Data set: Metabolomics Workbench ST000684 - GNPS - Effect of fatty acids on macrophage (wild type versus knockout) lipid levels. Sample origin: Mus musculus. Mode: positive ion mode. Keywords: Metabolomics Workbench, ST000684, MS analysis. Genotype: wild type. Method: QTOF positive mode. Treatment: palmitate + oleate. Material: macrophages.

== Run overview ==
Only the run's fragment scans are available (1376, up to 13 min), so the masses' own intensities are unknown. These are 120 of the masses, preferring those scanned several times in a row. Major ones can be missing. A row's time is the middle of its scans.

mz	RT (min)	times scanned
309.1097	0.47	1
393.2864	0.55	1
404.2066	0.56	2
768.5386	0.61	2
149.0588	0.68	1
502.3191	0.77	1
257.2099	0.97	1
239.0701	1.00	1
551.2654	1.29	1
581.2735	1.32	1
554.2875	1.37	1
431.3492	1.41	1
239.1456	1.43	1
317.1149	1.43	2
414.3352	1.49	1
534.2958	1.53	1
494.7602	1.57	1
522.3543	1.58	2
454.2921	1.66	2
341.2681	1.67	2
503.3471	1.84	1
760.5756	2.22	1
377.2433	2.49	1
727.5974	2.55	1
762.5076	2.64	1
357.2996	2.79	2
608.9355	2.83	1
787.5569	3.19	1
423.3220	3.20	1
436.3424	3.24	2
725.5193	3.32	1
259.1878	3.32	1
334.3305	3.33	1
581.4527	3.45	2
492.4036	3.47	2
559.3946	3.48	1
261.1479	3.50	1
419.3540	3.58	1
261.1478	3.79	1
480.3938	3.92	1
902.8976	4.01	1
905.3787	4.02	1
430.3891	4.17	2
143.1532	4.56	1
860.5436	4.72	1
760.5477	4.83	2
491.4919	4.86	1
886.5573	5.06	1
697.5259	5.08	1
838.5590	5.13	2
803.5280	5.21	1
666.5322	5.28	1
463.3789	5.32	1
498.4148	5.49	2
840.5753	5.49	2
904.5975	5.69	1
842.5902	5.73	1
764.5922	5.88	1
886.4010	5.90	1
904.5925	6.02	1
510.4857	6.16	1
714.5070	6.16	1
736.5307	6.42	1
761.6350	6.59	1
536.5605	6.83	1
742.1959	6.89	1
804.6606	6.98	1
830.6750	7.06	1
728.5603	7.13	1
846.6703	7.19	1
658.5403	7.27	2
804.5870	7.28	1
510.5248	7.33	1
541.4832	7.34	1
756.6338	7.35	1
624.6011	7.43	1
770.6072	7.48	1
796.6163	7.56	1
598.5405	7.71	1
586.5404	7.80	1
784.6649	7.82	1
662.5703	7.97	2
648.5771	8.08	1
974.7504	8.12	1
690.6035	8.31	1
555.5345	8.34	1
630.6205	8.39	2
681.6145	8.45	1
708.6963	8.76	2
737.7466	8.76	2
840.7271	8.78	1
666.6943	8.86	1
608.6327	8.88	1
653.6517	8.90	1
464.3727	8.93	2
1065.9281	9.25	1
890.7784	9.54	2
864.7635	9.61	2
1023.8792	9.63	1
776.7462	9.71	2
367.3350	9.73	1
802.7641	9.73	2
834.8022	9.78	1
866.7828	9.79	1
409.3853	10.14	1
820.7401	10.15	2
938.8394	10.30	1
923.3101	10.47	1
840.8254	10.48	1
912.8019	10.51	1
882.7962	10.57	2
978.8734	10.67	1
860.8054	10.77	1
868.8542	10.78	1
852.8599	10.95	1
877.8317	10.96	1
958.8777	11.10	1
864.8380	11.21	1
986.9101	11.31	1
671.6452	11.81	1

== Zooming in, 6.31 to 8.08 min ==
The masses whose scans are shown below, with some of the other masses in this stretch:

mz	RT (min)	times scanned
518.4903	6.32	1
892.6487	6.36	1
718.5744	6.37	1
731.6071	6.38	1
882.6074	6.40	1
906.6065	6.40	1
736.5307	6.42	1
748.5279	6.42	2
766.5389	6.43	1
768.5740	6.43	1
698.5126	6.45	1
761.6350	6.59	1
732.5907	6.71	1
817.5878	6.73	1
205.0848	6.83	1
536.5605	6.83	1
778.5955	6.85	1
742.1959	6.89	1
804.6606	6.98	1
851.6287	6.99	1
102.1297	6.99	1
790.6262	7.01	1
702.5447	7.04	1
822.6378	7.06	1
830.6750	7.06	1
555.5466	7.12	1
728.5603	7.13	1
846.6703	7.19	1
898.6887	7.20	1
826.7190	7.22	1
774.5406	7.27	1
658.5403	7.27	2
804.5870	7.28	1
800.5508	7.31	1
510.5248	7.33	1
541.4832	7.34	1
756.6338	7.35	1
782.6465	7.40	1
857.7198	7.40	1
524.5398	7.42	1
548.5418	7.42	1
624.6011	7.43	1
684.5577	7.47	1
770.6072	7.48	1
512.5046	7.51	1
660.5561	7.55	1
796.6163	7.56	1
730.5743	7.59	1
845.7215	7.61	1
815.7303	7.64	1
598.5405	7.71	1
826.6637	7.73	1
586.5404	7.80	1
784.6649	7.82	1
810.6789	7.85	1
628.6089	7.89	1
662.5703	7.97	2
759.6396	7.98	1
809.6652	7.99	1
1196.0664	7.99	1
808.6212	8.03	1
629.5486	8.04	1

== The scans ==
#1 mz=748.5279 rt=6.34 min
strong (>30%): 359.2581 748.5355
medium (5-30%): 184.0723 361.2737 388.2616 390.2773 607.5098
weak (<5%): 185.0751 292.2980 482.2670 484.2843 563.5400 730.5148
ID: Precursor ion composition C43H75NO7P+; no structure assigned.
Fragment ions: 184.0723 = C5H15NO4P+ | 292.2980 = C20H38N+ | 359.2581 = C23H35O3+ | 361.2737 = C23H37O3+ | 482.2670 = C25H41NO6P+ | 563.5400 = C37H71O3+ | 607.5098 = C41H67O3+ | 730.5148 = C43H73NO6P+ (loss of H2O)

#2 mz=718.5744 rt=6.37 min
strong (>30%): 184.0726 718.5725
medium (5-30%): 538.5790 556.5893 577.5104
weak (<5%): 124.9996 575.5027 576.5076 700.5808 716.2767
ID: [M+H]+ of PC O-32:1, C40H80NO7P (rule-based lipid annotation). Only the total of carbons and double bonds is known.
Fragment ions: 124.9996 = C2H6O4P+ | 184.0726 = C5H15NO4P+ | 575.5027 = C37H67O4+ | 576.5076 = C33H71NO4P+ | 718.5725 = C40H81NO7P+ precursor

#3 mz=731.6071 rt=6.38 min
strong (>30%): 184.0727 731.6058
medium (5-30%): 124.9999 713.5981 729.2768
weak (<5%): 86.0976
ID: [M+H]+ of SM 36:1;O2, C41H83N2O6P (rule-based lipid annotation). Only the total of carbons and double bonds is known.
Fragment ions: 124.9999 = C2H6O4P+ | 184.0727 = C5H15NO4P+ | 713.5981 = C41H82N2O5P+ (loss of H2O) | 731.6058 = C41H84N2O6P+ precursor

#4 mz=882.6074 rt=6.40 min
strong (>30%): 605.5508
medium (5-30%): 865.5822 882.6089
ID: Likely formula C45H85O13P ([M+NH4]+, ion C45H89NO13P+). Class: Glycerophospholipids.
Fragment ions: 605.5508 = C39H73O4+ | 865.5822 = C45H86O13P+ (loss of NH3) | 882.6089 = C45H89NO13P+ precursor

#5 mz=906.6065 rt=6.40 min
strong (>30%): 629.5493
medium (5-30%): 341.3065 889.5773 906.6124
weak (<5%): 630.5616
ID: Lipid: PI 38:3 (C47H85O13P, [M+NH4]+).
Fragment ions: 629.5493 = C41H73O4+ | 889.5773 = C47H86O13P+ (loss of NH3) | 906.6124 = C47H89NO13P+ precursor

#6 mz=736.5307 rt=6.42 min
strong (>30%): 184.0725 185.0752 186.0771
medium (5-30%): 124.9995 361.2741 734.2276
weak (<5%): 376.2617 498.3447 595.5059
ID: Lipid: PC O-34:6 (C42H74NO7P, [M+H]+). Only the total of carbons and double bonds is known.
Fragment ions: 124.9995 = C2H6O4P+ | 184.0725 = C5H15NO4P+ | 361.2741 = C23H37O3+

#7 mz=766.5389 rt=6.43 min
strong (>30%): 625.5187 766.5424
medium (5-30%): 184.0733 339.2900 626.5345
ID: Composition C43H77NO8P+; not identified further. Class: Glycerophospholipids.
Fragment ions: 184.0733 = C5H15NO4P+ | 339.2900 = C21H39O3+ | 625.5187 = C41H69O4+ | 766.5424 = C43H77NO8P+ precursor

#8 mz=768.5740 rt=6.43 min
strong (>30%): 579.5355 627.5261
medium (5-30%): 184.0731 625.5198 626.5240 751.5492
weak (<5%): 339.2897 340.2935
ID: Level 3: PG 34:0 | C40H79O10P | [M+NH4]+.
Fragment ions: 579.5355 = C37H71O4+ | 626.5240 = C37H73NO4P+ | 751.5492 = C40H80O10P+ (loss of NH3)

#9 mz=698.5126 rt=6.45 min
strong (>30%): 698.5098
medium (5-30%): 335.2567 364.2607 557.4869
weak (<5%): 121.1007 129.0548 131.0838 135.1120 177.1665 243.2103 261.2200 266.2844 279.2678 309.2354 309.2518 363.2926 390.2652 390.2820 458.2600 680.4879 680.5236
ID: Likely formula C39H72NO7P ([M+H]+, ion C39H73NO7P+). Class: Glycerophospholipids.
Fragment ions: 129.0548 = C6H9O3+ | 243.2103 = C18H27+ | 261.2200 = C18H29O+ | 266.2844 = C18H36N+ | 279.2678 = C19H35O+ | 335.2567 = C21H35O3+ | 390.2652 = C23H36NO4+ | 698.5098 = C39H73NO7P+ precursor

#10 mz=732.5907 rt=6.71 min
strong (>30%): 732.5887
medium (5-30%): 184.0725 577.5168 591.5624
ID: Likely the lipid PC O-33:1 (C41H82NO7P, [M+H]+).
Fragment ions: 184.0725 = C5H15NO4P+ | 577.5168 = C37H69O4+ | 732.5887 = C41H83NO7P+ precursor

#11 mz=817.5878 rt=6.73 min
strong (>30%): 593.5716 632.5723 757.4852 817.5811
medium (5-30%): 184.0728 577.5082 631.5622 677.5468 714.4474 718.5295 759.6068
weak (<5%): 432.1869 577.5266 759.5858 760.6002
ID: Tentative composition C47H82N2O7P+. Another ion of the same compound would help confirm this.

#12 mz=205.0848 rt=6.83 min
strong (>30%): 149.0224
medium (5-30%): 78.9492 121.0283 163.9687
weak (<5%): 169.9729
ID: Likely Monobutyl phthalate, CCCCOC(=O)c1ccccc1C(=O)O or a close isomer (C12H14O4, [M+H-H2O]+). Class: Benzene and substituted derivatives.
Ranked candidates for C12H14O4 [M+H-H2O]+: Monobutyl phthalate, CCCCOC(=O)c1ccccc1C(=O)O 0.39 | none of these 0.61
Fragment ions: 121.0283 = C7H5O2+ (loss of C5H8O) | 149.0224 = C8H5O3+ (loss of C4H8)

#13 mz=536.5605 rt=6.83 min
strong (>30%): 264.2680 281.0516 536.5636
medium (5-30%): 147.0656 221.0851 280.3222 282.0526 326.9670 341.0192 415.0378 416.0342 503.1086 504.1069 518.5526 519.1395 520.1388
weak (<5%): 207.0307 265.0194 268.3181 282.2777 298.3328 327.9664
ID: Likely siloxane background ion.

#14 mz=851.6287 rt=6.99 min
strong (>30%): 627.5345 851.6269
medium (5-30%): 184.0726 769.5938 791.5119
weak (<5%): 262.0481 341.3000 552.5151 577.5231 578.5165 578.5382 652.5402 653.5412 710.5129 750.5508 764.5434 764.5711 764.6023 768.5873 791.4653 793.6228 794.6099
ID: A weak lead: PC 40:6, C48H84NO8P, [M+NH4]+.
Fragment ions: 184.0726 = C5H15NO4P+ | 552.5151 = C38H66NO+ | 710.5129 = C40H73NO7P+ | 768.5873 = C44H83NO7P+ (loss of C4H5NO) | 793.6228 = C46H86N2O6P+ (loss of C2H2O2) | 851.6269 = C48H88N2O8P+ precursor

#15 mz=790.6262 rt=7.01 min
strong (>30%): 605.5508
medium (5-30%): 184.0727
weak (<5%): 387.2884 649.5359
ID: Tentative composition C44H87NO8P+. The selected precursor is its M+2 isotope peak.

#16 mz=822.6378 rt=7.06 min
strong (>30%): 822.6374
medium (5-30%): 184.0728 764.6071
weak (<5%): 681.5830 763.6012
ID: Likely formula C48H88NO7P ([M+H]+, ion C48H89NO7P+).
Fragment ions: 184.0728 = C5H15NO4P+ | 763.6012 = C46H84O6P+ (loss of C2H5NO) | 764.6071 = C46H85O6P+• | 822.6374 = C48H89NO7P+ precursor

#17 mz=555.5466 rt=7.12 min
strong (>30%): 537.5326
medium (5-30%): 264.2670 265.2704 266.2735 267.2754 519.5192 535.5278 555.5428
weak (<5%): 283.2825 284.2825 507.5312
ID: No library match. Formula candidates: C34H71N2O3+, score 0.87. If right, neutral C34H70N2O3, [M+H]+. Assuming C34H71N2O3+: peaks explained: 537.5326 C34H69N2O2+, 264.2670 C18H34N+. Precursor loses H2O to 537.5326.

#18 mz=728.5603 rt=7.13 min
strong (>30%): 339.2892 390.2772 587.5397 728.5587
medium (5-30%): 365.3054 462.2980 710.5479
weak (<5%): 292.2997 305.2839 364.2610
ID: A weak lead: PE O-36:3, C41H78NO7P, [M+H]+.
Fragment ions: 292.2997 = C20H38N+ | 339.2892 = C21H39O3+ | 365.3054 = C23H41O3+ | 462.2980 = C23H45NO6P+ | 587.5397 = C39H71O3+ | 710.5479 = C41H77NO6P+ (loss of H2O) | 728.5587 = C41H79NO7P+ precursor

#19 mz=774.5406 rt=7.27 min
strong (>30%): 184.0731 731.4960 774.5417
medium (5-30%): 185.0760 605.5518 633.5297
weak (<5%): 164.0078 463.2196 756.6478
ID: Tentative composition C43H78NNaO7P+. Class: Glycerophospholipids.
Fragment ions: 731.4960 = C41H73NaO7P+ (loss of C2H5N) | 774.5417 = C43H78NNaO7P+ precursor

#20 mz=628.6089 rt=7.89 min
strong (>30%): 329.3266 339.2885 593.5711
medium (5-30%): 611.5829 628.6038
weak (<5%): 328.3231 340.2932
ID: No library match. No formula scored well. Precursor loses NH3 to 611.5829, H2O + NH3 to 593.5711.

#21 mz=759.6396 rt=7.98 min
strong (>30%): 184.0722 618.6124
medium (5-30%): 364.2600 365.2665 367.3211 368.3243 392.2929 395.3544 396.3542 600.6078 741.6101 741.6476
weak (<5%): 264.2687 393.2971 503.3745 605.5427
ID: Likely the lipid PE-Cer 41:1;O2 (C43H87N2O6P, [M+H]+).
Fragment ions: 184.0722 = C5H15NO4P+ | 264.2687 = C18H34N+ | 364.2600 = C18H39NO4P+ | 600.6078 = C41H78NO+

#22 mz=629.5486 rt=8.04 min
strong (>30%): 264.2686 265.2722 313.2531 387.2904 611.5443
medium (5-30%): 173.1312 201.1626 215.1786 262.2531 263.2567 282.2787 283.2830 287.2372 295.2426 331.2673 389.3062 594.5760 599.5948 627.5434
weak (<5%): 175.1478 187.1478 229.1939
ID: Tentative composition C41H73O4+. Another ion of the same compound would help confirm this.

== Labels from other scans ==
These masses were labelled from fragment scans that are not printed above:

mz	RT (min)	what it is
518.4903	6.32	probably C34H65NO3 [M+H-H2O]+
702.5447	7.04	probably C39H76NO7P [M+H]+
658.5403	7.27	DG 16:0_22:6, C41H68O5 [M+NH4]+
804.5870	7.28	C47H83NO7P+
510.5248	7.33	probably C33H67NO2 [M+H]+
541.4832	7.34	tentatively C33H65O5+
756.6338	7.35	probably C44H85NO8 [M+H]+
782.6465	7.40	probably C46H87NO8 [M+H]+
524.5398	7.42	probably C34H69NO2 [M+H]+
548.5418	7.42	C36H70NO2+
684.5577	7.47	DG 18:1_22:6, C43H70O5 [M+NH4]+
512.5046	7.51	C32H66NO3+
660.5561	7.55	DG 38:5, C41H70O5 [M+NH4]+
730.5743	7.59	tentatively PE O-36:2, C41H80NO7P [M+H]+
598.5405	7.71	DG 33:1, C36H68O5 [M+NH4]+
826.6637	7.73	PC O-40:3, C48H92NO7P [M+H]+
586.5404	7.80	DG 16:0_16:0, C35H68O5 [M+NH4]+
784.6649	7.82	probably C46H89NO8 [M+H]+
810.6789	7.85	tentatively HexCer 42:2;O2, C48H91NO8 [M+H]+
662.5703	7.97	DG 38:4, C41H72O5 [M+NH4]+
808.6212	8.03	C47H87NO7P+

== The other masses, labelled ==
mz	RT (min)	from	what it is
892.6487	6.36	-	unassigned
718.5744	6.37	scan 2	PC O-32:1, C40H80NO7P [M+H]+
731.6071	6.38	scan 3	SM 36:1;O2, C41H83N2O6P [M+H]+
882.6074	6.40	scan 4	probably C45H85O13P [M+NH4]+
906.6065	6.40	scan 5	PI 38:3, C47H85O13P [M+NH4]+
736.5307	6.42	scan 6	PC O-34:6, C42H74NO7P [M+H]+
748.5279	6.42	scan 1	C43H75NO7P+
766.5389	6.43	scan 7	C43H77NO8P+
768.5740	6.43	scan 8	PG 34:0 or its isomer BMP, C40H79O10P [M+NH4]+
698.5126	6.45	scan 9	probably C39H72NO7P [M+H]+
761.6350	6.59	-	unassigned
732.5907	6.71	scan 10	likely PC O-33:1, C41H82NO7P [M+H]+
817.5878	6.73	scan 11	tentatively C47H82N2O7P+
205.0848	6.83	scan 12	likely Monobutyl phthalate or an isomer, C12H14O4 [M+H-H2O]+, usually a lab contaminant
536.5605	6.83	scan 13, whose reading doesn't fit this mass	unassigned
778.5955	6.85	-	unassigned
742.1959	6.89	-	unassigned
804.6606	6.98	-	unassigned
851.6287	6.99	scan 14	tentatively PC 40:6, C48H84NO8P [M+NH4]+
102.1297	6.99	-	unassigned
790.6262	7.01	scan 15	perhaps an isotope peak of C44H87NO8P+
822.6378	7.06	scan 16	probably C48H88NO7P [M+H]+
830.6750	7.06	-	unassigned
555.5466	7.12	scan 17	unassigned
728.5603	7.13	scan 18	tentatively PE O-36:3, C41H78NO7P [M+H]+
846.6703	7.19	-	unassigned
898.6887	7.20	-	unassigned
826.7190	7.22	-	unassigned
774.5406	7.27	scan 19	tentatively C43H78NNaO7P+
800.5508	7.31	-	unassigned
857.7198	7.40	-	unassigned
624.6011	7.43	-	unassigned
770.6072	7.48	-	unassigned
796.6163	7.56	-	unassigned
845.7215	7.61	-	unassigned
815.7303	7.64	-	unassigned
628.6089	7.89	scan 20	unassigned
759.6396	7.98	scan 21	likely PE-Cer 41:1;O2, C43H87N2O6P [M+H]+
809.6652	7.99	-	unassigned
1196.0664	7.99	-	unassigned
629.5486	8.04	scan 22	tentatively C41H73O4+